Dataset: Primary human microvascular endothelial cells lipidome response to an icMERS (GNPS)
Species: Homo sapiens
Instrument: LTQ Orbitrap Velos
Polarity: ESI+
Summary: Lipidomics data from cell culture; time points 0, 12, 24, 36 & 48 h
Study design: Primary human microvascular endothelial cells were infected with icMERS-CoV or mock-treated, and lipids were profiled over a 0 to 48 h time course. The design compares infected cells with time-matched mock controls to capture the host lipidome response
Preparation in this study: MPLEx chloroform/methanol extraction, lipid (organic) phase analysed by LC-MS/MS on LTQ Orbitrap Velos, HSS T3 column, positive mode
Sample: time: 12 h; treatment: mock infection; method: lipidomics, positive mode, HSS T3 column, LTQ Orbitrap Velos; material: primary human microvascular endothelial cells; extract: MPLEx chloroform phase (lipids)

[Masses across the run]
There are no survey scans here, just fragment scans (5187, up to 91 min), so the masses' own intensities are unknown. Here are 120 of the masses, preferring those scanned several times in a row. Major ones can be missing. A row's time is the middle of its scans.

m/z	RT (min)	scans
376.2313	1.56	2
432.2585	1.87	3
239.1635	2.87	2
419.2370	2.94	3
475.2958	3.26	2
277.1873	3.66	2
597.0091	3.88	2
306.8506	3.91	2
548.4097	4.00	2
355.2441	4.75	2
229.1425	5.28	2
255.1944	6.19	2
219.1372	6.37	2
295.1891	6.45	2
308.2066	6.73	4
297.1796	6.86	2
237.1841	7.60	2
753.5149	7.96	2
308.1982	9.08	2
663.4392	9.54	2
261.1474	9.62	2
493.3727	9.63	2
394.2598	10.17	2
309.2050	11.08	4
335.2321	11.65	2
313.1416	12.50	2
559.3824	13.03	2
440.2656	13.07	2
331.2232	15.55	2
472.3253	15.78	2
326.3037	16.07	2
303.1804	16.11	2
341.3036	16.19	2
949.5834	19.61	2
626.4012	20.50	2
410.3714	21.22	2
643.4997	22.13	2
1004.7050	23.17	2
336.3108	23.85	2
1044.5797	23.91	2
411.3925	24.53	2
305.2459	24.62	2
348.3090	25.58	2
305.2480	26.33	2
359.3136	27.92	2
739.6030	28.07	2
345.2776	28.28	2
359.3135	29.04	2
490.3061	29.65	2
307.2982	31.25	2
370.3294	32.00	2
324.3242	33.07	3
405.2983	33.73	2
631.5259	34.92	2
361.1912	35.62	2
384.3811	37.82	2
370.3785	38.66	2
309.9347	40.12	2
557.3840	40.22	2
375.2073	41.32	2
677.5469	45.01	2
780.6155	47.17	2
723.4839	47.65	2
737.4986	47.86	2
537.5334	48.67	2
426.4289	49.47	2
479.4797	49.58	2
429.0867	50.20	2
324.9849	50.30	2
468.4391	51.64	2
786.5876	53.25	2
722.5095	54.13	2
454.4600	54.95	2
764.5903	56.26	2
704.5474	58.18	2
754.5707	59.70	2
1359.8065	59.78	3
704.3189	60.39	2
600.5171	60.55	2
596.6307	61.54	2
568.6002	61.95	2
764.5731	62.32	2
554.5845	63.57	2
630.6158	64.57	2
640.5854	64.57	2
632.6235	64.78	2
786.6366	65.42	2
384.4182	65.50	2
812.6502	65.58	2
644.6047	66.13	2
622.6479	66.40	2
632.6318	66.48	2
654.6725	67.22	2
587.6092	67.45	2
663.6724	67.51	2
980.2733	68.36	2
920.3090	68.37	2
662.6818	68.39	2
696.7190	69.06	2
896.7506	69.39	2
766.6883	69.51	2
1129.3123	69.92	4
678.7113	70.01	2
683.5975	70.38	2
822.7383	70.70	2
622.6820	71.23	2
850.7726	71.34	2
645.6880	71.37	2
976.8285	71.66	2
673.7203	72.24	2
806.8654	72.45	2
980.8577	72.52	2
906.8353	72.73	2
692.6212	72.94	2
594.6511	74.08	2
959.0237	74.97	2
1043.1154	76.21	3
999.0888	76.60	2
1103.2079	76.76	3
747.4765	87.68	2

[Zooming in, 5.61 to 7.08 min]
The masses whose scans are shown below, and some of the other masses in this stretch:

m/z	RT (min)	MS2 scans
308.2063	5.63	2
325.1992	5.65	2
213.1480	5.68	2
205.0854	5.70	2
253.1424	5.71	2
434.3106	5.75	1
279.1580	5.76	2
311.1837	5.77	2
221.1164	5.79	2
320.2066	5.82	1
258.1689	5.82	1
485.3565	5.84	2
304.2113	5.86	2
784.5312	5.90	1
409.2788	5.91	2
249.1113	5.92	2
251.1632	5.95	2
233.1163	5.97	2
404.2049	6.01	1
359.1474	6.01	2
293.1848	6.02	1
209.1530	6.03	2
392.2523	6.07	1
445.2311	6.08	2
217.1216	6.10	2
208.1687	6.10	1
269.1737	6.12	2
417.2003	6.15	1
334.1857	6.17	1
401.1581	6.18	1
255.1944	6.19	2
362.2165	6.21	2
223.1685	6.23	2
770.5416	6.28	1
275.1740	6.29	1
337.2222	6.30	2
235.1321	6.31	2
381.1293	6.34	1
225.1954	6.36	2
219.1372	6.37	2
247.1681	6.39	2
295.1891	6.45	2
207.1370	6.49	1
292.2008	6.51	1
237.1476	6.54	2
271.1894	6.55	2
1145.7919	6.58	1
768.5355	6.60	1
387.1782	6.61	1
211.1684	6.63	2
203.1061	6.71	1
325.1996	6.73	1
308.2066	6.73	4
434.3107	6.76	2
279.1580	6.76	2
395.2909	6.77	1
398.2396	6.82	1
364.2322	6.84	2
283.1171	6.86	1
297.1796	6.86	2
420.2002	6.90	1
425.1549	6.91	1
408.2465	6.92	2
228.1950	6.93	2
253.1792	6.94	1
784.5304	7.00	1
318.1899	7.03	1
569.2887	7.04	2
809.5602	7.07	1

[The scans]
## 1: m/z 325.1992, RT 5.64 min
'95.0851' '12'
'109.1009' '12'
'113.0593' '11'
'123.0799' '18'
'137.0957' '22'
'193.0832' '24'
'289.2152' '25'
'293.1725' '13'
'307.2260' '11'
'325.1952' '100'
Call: Mass differences fit CH4O to 293.1725. Fragments with one fitting formula: 137.0957 C9H13O+, 113.0593 C6H9O2+, 109.1009 C8H13+, 95.0851 C7H11+.

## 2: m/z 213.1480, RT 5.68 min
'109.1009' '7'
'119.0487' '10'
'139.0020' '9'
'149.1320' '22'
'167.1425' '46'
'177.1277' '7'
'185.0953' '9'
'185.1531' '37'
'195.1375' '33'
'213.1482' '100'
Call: Ion formula C12H21O3+; adduct and structure open. Confidence 1.00.
Peak assignments:
  109.1009 = C8H13+
  149.1320 = C11H17+
  167.1425 = C11H19O+
  177.1277 = C12H17O+
  185.1531 = C11H21O2+
  195.1375 = C12H19O2+
  213.1482 = C12H21O3+ (precursor)

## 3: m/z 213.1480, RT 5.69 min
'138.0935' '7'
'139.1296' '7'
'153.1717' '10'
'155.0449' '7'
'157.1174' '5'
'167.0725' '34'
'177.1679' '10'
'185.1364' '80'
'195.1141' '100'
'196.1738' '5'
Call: Ion formula C12H21O3+; adduct and structure open. A better scan would help confirm this. Some main peaks are unassigned, so the spectrum may be mixed.

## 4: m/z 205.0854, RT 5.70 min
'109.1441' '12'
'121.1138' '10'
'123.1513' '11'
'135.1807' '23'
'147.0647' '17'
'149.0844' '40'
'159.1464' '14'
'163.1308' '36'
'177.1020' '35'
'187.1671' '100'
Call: Best ion formula, uncertain: C12H13O3+. A better scan would help confirm this. Some main peaks are unassigned, so the spectrum may be mixed.

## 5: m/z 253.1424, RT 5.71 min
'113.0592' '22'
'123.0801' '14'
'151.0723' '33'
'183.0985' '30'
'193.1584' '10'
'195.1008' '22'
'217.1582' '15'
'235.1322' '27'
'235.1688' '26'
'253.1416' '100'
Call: Ion formula C14H21O4+; adduct and structure open. Confidence 0.92.
Peak assignments:
  113.0592 = C6H9O2+
  123.0801 = C8H11O+
  195.1008 = C11H15O3+
  235.1322 = C14H19O3+
  253.1416 = C14H21O4+ (precursor)

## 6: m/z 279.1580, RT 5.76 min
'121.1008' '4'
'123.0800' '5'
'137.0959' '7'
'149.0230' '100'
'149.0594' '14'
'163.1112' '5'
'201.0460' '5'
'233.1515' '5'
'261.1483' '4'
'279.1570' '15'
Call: C16H23O4+; most likely C16H22O4 as [M+H]+. No structure assigned. Confidence 0.94. Likely class: Benzene and substituted derivatives.
Peak assignments:
  121.1008 = C9H13+
  123.0800 = C8H11O+
  137.0959 = C9H13O+
  149.0230 = C8H5O3+
  149.0594 = C9H9O2+
  163.1112 = C11H15O+
  261.1483 = C16H21O3+
  279.1570 = C16H23O4+ (precursor)

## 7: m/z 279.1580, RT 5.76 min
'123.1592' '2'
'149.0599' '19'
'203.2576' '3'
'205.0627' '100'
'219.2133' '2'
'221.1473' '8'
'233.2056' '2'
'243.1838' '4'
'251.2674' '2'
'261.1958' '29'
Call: Best ion formula, uncertain: C16H23O4+. Some main peaks are unassigned, so the spectrum may be mixed.

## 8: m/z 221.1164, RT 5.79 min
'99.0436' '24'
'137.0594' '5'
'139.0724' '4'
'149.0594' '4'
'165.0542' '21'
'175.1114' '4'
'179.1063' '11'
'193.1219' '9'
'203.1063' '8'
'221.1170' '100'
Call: Ion formula C13H17O3+; adduct and structure open. Confidence 1.00.
Peak assignments:
  99.0436 = C5H7O2+
  137.0594 = C8H9O2+
  149.0594 = C9H9O2+
  165.0542 = C9H9O3+
  175.1114 = C12H15O+
  179.1063 = C11H15O2+
  193.1219 = C12H17O2+
  203.1063 = C13H15O2+
  221.1170 = C13H17O3+ (precursor)

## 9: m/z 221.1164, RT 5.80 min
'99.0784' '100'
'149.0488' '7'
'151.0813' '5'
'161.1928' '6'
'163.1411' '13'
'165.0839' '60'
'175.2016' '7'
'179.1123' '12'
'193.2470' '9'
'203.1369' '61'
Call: Ion formula C13H17O3+; adduct and structure open. A better scan would help confirm this. Some main peaks are unassigned, so the spectrum may be mixed.

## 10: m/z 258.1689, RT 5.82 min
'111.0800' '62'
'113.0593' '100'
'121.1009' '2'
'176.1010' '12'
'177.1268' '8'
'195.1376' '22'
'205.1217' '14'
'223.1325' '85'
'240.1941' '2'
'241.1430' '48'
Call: Ion formula C13H24NO4+; adduct and structure open. Confidence 1.00. Likely class: Lactones.
Peak assignments:
  111.0800 = C7H11O+
  113.0593 = C6H9O2+
  177.1268 = C12H17O+
  195.1376 = C12H19O2+
  205.1217 = C13H17O2+
  223.1325 = C13H19O3+
  241.1430 = C13H21O4+

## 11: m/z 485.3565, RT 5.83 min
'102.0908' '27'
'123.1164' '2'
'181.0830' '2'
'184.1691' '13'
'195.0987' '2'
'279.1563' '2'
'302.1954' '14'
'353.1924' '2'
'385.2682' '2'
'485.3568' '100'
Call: C26H49N2O6+; most likely C26H48N2O6 as [M+H]+. No structure assigned. Confidence 0.93.
Candidates for C26H48N2O6 [M+H]+, with the chance of each:
  CC1(C)CC(OC(=O)CCC(=O)OC2CC(C)(C)N(CCO)C(C)(C)C2)CC(C)(C)N1CCO, p=0.49
  CCON1C(C)(C)CC(OC(=O)CCC(=O)OC2CC(C)(C)N(OCC)C(C)(C)C2)CC1(C)C, p=0.08
  none of these, p=0.43
Peak assignments:
  102.0908 = C5H12NO+
  123.1164 = C9H15+
  184.1691 = C11H22NO+
  302.1954 = C15H28NO5+
  385.2682 = C20H37N2O5+
  485.3568 = C26H49N2O6+ (precursor)

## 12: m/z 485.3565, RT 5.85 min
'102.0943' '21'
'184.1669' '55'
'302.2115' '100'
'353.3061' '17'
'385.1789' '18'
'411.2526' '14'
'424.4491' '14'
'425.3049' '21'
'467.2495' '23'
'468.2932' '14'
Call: Best ion formula, uncertain: C26H49N2O6+. Some main peaks are unassigned, so the spectrum may be mixed.

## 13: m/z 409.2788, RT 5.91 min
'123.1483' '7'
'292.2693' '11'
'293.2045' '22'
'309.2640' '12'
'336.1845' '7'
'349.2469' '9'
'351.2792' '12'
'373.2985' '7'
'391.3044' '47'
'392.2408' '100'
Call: Best ion formula, uncertain: C21H37N4O4+. Another ion of the same compound would help confirm this.

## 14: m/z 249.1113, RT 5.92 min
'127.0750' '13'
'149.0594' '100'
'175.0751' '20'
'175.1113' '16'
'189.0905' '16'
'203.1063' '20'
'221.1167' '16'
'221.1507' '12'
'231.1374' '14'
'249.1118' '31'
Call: Ion formula C14H17O4+; adduct and structure open. Confidence 1.00.
Peak assignments:
  127.0750 = C7H11O2+
  149.0594 = C9H9O2+
  175.0751 = C11H11O2+
  175.1113 = C12H15O+
  189.0905 = C12H13O2+
  203.1063 = C13H15O2+
  221.1167 = C13H17O3+
  249.1118 = C14H17O4+ (precursor)

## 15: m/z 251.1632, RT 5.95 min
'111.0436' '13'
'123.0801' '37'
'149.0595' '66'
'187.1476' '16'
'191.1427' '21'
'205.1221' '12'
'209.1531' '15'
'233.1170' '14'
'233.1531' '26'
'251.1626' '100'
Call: Ion formula C15H23O3+; adduct and structure open. Confidence 1.00.
Peak assignments:
  111.0436 = C6H7O2+
  123.0801 = C8H11O+
  149.0595 = C9H9O2+
  187.1476 = C14H19+
  191.1427 = C13H19O+
  205.1221 = C13H17O2+
  209.1531 = C13H21O2+
  233.1531 = C15H21O2+
  251.1626 = C15H23O3+ (precursor)

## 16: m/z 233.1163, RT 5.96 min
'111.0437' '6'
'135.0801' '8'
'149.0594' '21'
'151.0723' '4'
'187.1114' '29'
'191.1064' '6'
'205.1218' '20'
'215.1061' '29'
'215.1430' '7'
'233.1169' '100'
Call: Ion formula C14H17O3+; adduct and structure open. Confidence 0.99.
Peak assignments:
  111.0437 = C6H7O2+
  135.0801 = C9H11O+
  149.0594 = C9H9O2+
  187.1114 = C13H15O+
  191.1064 = C12H15O2+
  205.1218 = C13H17O2+
  215.1061 = C14H15O2+
  233.1169 = C14H17O3+ (precursor)

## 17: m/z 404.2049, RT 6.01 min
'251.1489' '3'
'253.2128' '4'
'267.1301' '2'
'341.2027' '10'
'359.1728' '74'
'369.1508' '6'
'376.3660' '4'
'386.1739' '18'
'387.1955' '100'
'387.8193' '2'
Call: Best ion formula, uncertain: C22H30NO6+.

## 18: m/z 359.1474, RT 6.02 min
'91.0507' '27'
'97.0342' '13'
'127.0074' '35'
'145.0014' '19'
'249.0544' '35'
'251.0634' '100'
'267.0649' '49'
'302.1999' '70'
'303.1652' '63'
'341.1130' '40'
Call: Ion formula C20H23O6+; adduct and structure open. A better scan would help confirm this. Some main peaks are unassigned, so the spectrum may be mixed.

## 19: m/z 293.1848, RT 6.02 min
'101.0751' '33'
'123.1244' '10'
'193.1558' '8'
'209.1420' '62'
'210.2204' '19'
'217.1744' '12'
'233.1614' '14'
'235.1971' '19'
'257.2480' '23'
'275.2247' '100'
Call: Best ion formula, uncertain: C16H25N2O3+.

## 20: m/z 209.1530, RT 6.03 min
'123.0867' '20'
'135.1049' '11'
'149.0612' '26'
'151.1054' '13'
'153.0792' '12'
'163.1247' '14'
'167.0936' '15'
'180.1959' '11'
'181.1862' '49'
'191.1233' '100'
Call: Ion formula C13H21O2+; adduct and structure open. A better scan would help confirm this. Some main peaks are unassigned, so the spectrum may be mixed.

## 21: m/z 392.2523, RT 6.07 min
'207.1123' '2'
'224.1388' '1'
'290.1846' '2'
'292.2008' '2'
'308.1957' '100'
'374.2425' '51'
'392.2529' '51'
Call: C21H34N3O4+; most likely C21H33N3O4 as [M+H]+. No structure assigned. Confidence 0.99. Likely class: Benzene and substituted derivatives.
Candidates for C21H33N3O4 [M+H]+, with the chance of each:
  CC(C)(C)C(=O)Nc1cc(NC(=O)C(C)(C)C)c(O)c(NC(=O)C(C)(C)C)c1 (in silico), p=0.04
  CC(C)CC(=O)Nc1cc(NC(=O)CC(C)C)c(O)c(NC(=O)CC(C)C)c1 (in silico), p=0.04
  CCCCC(=O)Nc1cc(NC(=O)CCCC)c(O)c(NC(=O)CCCC)c1 (in silico), p=0.03
  none of these, p=0.89
Peak assignments:
  308.1957 = C16H26N3O3+
  374.2425 = C21H32N3O3+
  392.2529 = C21H34N3O4+ (precursor)

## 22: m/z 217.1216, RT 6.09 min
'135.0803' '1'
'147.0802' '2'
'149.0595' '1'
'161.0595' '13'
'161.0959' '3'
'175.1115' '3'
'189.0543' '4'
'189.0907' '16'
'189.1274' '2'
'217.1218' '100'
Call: Ion formula C14H17O2+; adduct and structure open. Confidence 0.99.
Peak assignments:
  135.0803 = C9H11O+
  147.0802 = C10H11O+
  149.0595 = C9H9O2+
  161.0595 = C10H9O2+
  161.0959 = C11H13O+
  175.1115 = C12H15O+
  189.0907 = C12H13O2+
  189.1274 = C13H17O+
  217.1218 = C14H17O2+ (precursor)

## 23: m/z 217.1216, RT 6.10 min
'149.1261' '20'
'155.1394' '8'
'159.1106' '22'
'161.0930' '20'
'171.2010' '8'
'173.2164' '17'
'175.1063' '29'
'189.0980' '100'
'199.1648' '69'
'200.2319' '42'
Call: Ion formula C14H17O2+; adduct and structure open. A better scan would help confirm this. Some main peaks are unassigned, so the spectrum may be mixed.

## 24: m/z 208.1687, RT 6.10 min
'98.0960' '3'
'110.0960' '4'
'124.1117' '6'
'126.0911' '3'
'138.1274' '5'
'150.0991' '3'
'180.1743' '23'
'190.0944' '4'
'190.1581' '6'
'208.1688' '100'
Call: Best ion formula, uncertain: C13H22NO+. Confidence 0.81.
Peak assignments:
  98.0960 = C6H12N+
  110.0960 = C7H12N+
  124.1117 = C8H14N+
  126.0911 = C7H12NO+
  138.1274 = C9H16N+
  180.1743 = C12H22N+
  190.1581 = C13H20N+
  208.1688 = C13H22NO+ (precursor)

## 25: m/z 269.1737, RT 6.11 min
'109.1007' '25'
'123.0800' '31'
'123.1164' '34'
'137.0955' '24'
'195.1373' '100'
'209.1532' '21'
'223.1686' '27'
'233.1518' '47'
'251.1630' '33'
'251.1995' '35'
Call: C15H25O4+; most likely C15H24O4 as [M+H]+. No structure assigned. Confidence 0.73.
Peak assignments:
  109.1007 = C8H13+
  123.0800 = C8H11O+
  123.1164 = C9H15+
  137.0955 = C9H13O+
  195.1373 = C12H19O2+
  209.1532 = C13H21O2+
  223.1686 = C14H23O2+
  233.1518 = C15H21O2+
  251.1630 = C15H23O3+

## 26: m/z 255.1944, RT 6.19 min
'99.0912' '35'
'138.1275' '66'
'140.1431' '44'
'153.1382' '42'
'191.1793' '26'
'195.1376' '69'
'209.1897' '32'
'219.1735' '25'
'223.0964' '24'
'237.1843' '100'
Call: Ion formula C15H27O3+; adduct and structure open. Confidence 0.99.
Candidates for C15H26O3 [M+H]+, with the chance of each:
  3,4-Dihydroxydihydroagarofuran, CC1(C)OC23CC1CCC2(C)CCC(O)C3(C)O, p=0.15
  CC(C)=CCCC(C)CCCC1(C)OC1C(=O)O, p=0.06
  Homalomenol C, CC(C)C1CCC2(C)C1C1OC2(O)CCC1(C)O, p=0.04
  none of these, p=0.75
Peak assignments:
  191.1793 = C14H23+
  195.1376 = C12H19O2+
  209.1897 = C14H25O+
  219.1735 = C15H23O+
  237.1843 = C15H25O2+

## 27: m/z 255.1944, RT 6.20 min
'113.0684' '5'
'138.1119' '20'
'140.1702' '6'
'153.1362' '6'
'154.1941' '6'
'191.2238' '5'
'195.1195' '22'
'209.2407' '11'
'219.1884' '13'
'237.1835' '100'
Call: Ion formula C15H27O3+; adduct and structure open. Confidence 0.93.
Peak assignments:
  237.1835 = C15H25O2+

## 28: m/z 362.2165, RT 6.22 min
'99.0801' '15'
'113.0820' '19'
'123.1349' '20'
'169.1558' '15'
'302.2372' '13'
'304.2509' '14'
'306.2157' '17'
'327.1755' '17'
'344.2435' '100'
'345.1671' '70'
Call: Best ion formula, uncertain: C17H32NO7+. A better scan would help confirm this.

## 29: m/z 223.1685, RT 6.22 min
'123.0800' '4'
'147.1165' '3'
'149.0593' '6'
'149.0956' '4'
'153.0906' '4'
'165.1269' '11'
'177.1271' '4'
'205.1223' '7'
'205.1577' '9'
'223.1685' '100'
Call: C14H23O2+; most likely C14H22O2 as [M+H]+. No structure assigned. Confidence 0.97.
Peak assignments:
  123.0800 = C8H11O+
  147.1165 = C11H15+
  149.0956 = C10H13O+
  153.0906 = C9H13O2+
  165.1269 = C11H17O+
  177.1271 = C12H17O+
  205.1577 = C14H21O+
  223.1685 = C14H23O2+ (precursor)

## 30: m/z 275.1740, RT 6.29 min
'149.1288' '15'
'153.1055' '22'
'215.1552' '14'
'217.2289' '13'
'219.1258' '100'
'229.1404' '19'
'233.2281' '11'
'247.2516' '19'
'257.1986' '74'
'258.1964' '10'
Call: Best ion formula, uncertain: C16H23N2O2+. Another ion of the same compound would help confirm this.

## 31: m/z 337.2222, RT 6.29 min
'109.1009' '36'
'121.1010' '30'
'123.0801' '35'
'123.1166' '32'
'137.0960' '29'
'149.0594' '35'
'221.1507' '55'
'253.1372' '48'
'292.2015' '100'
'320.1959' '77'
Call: Level 4: C17H28N4O3 | [M+H]+.
Peak assignments:
  109.1009 = C8H13+
  121.1010 = C9H13+
  123.0801 = C8H11O+
  123.1166 = C9H15+
  137.0960 = C9H13O+
  149.0594 = C9H9O2+
  221.1507 = C12H19N3O+•
  292.2015 = C16H26N3O2+
  320.1959 = C17H26N3O3+

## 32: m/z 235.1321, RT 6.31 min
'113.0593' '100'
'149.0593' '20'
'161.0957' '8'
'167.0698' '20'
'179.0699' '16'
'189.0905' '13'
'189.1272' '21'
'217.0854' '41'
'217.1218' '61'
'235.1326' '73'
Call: C14H19O3+; most likely C14H18O3 as [M+H]+. No structure assigned. Confidence 0.93.
Peak assignments:
  113.0593 = C6H9O2+
  149.0593 = C9H9O2+
  161.0957 = C11H13O+
  167.0698 = C9H11O3+
  179.0699 = C10H11O3+
  189.0905 = C12H13O2+
  189.1272 = C13H17O+
  217.1218 = C14H17O2+
  235.1326 = C14H19O3+ (precursor)

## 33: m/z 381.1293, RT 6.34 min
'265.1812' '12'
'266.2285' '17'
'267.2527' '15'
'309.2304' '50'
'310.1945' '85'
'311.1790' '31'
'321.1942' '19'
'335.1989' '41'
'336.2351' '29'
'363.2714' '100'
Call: Best ion formula, uncertain: C20H22NaO6+. A better scan would help confirm this. Some main peaks are unassigned, so the spectrum may be mixed.

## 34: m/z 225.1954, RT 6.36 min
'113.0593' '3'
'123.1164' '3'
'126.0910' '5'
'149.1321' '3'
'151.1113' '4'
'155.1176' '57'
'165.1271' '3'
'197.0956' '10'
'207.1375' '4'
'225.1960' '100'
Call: C13H25N2O+; most likely C13H24N2O as [M+H]+. No structure assigned. Confidence 0.81.
Peak assignments:
  123.1164 = C9H15+
  126.0910 = C7H12NO+
  149.1321 = C11H17+
  151.1113 = C10H15O+
  155.1176 = C8H15N2O+
  165.1271 = C11H17O+
  225.1960 = C13H25N2O+ (precursor)

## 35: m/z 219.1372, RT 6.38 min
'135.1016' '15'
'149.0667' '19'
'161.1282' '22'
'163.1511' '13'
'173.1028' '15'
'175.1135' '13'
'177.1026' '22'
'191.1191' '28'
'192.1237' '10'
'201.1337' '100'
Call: Ion formula C14H19O2+; adduct and structure open. A better scan would help confirm this. Some main peaks are unassigned, so the spectrum may be mixed.

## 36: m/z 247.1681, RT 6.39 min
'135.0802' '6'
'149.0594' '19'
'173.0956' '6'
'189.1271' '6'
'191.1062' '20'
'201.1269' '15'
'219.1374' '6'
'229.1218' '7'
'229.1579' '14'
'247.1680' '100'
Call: Ion formula C16H23O2+; adduct and structure open. Confidence 1.00.
Peak assignments:
  135.0802 = C9H11O+
  149.0594 = C9H9O2+
  173.0956 = C12H13O+
  189.1271 = C13H17O+
  191.1062 = C12H15O2+
  201.1269 = C14H17O+
  219.1374 = C14H19O2+
  229.1579 = C16H21O+
  247.1680 = C16H23O2+ (precursor)

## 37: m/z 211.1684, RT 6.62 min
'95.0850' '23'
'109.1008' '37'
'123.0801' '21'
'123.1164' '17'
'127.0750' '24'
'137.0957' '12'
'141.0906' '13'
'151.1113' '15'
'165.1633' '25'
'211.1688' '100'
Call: C13H23O2+; most likely C13H22O2 as [M+H]+. No structure assigned. Confidence 0.97.
Candidates for C13H22O2 [M+H]+, with the chance of each:
  2-heptyl-3,4-dimethyl-2H-furan-5-one, CCCCCCCC1OC(=O)C(C)=C1C, p=0.17
  5-methyl-3-(5-methylheptyl)furan-2(5H)-one, CCC(C)CCCCC1=CC(C)OC1=O, p=0.04
  3-nonylideneoxolan-2-one, CCCCCCCCC=C1CCOC1=O, p=0.03
  none of these, p=0.76
Peak assignments:
  95.0850 = C7H11+
  109.1008 = C8H13+
  123.0801 = C8H11O+
  123.1164 = C9H15+
  127.0750 = C7H11O2+
  137.0957 = C9H13O+
  141.0906 = C8H13O2+
  151.1113 = C10H15O+
  165.1633 = C12H21+
  211.1688 = C13H23O2+ (precursor)

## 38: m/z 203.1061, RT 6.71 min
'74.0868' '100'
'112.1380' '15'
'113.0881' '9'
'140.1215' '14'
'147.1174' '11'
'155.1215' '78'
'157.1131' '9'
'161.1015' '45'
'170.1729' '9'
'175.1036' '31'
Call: Best ion formula, uncertain: C13H15O2+. A better scan would help confirm this. Some main peaks are unassigned, so the spectrum may be mixed.

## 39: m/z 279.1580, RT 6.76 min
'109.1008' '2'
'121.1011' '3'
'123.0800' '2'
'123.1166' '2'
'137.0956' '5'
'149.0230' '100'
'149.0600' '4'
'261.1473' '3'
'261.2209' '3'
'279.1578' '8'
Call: Ion formula C16H23O4+; adduct and structure open. Confidence 1.00. Likely class: Benzene and substituted derivatives.
Peak assignments:
  137.0956 = C9H13O+
  149.0230 = C8H5O3+
  279.1578 = C16H23O4+ (precursor)

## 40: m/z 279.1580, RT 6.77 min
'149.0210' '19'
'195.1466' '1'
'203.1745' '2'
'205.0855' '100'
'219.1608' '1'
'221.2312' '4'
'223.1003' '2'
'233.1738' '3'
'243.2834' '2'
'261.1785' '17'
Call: C16H23O4+; most likely C16H22O4 as [M+H]+. No structure assigned. Confidence 0.96.
Candidates for C16H22O4 [M+H]+, with the chance of each:
  Diisobutyl phthalate, CC(C)COC(=O)c1ccccc1C(=O)OCC(C)C, p=0.18
  none of these, p=0.82
Peak assignments:
  205.0855 = C12H13O3+

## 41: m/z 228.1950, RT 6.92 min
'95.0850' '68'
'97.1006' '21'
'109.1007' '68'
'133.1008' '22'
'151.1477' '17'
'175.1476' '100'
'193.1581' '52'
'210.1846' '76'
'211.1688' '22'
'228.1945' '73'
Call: Ion formula C13H26NO2+; adduct and structure open. Confidence 1.00. Likely class: Fatty Acyls.
Peak assignments:
  95.0850 = C7H11+
  97.1006 = C7H13+
  109.1007 = C8H13+
  133.1008 = C10H13+
  151.1477 = C11H19+
  175.1476 = C13H19+
  193.1581 = C13H21O+
  210.1846 = C13H24NO+
  211.1688 = C13H23O2+
  228.1945 = C13H26NO2+ (precursor)

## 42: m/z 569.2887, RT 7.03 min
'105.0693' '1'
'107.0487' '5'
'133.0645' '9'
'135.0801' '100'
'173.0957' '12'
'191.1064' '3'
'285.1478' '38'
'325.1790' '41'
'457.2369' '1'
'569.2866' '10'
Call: Tentatively CC(C)(c1ccc(O)cc1)c1ccc(OCC(O)COc2ccc(C(C)(C)c3ccc(OCC4CO4)cc3)cc2)cc1 or a related isomer (C36H40O6, [M+H]+). Confidence 0.51. Likely class: Benzene and substituted derivatives.
Peak assignments:
  107.0487 = C7H7O+
  133.0645 = C9H9O+
  135.0801 = C9H11O+
  173.0957 = C12H13O+
  285.1478 = C18H21O3+
  325.1790 = C21H25O3+
  569.2866 = C36H41O6+ (precursor)

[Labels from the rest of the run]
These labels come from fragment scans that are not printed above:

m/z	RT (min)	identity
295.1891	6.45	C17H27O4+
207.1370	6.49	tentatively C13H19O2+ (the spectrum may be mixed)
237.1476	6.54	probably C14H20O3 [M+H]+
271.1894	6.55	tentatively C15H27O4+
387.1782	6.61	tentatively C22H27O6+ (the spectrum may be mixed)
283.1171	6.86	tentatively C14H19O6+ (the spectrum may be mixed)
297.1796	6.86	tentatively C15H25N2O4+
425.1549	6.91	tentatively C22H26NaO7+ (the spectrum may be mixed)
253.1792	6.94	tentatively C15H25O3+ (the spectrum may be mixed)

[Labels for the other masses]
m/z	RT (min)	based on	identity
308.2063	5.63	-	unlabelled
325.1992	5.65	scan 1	unlabelled
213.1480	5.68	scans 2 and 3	C12H21O3+
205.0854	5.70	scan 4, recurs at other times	tentatively C12H13O3+ (the spectrum may be mixed) (perhaps background, or a peak's tail)
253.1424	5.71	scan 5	C14H21O4+
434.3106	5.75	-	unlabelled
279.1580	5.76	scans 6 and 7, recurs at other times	probably C16H22O4 [M+H]+ (perhaps background, or a peak's tail)
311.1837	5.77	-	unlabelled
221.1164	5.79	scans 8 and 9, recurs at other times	C13H17O3+ (perhaps background, or a peak's tail)
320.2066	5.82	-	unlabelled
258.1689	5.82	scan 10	C13H24NO4+
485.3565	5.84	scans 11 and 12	probably C26H48N2O6 [M+H]+
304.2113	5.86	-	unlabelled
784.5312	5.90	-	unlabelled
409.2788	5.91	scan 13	tentatively C21H37N4O4+
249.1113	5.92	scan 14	C14H17O4+
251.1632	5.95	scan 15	C15H23O3+
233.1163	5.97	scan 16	C14H17O3+
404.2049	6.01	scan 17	tentatively C22H30NO6+
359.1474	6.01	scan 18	probably C20H23O6+ (the spectrum may be mixed)
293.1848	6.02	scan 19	tentatively C16H25N2O3+
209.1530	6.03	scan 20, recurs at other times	probably C13H21O2+ (the spectrum may be mixed) (perhaps background, or a peak's tail)
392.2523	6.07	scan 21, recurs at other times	probably C21H33N3O4 [M+H]+ (perhaps background, or a peak's tail)
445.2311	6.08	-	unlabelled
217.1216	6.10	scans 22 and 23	C14H17O2+
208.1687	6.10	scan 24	tentatively C13H22NO+
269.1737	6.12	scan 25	probably C15H24O4 [M+H]+
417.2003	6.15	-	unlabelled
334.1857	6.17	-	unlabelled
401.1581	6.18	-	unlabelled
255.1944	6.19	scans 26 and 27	C15H27O3+
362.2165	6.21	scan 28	tentatively C17H32NO7+
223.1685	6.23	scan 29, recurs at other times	probably C14H22O2 [M+H]+ (perhaps background, or a peak's tail)
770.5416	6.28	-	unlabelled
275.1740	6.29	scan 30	tentatively C16H23N2O2+
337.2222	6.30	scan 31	probably C17H28N4O3 [M+H]+
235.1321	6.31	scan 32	probably C14H18O3 [M+H]+
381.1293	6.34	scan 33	tentatively C20H22NaO6+ (the spectrum may be mixed)
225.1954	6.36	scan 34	probably C13H24N2O [M+H]+
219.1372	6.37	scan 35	probably C14H19O2+ (the spectrum may be mixed)
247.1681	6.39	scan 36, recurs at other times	C16H23O2+ (perhaps background, or a peak's tail)
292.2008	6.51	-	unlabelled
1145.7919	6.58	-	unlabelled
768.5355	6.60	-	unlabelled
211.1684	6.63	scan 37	probably C13H22O2 [M+H]+
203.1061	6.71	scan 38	tentatively C13H15O2+ (the spectrum may be mixed)
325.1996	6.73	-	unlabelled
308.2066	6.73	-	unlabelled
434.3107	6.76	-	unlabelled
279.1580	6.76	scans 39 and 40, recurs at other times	probably C16H22O4 [M+H]+ (perhaps background, or a peak's tail)
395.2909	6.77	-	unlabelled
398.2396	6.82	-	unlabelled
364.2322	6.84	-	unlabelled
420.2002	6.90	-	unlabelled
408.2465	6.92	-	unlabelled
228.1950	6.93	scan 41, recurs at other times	C13H26NO2+ (perhaps background, or a peak's tail)
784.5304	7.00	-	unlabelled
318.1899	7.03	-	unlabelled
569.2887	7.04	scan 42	tentatively CC(C)(c1ccc(O)cc1)c1ccc(OCC(O)COc2ccc(C(C)(C)c3ccc(OCC4CO4)cc3)cc2)cc1 or an isomer, C36H40O6 [M+H]+, usually a lab contaminant
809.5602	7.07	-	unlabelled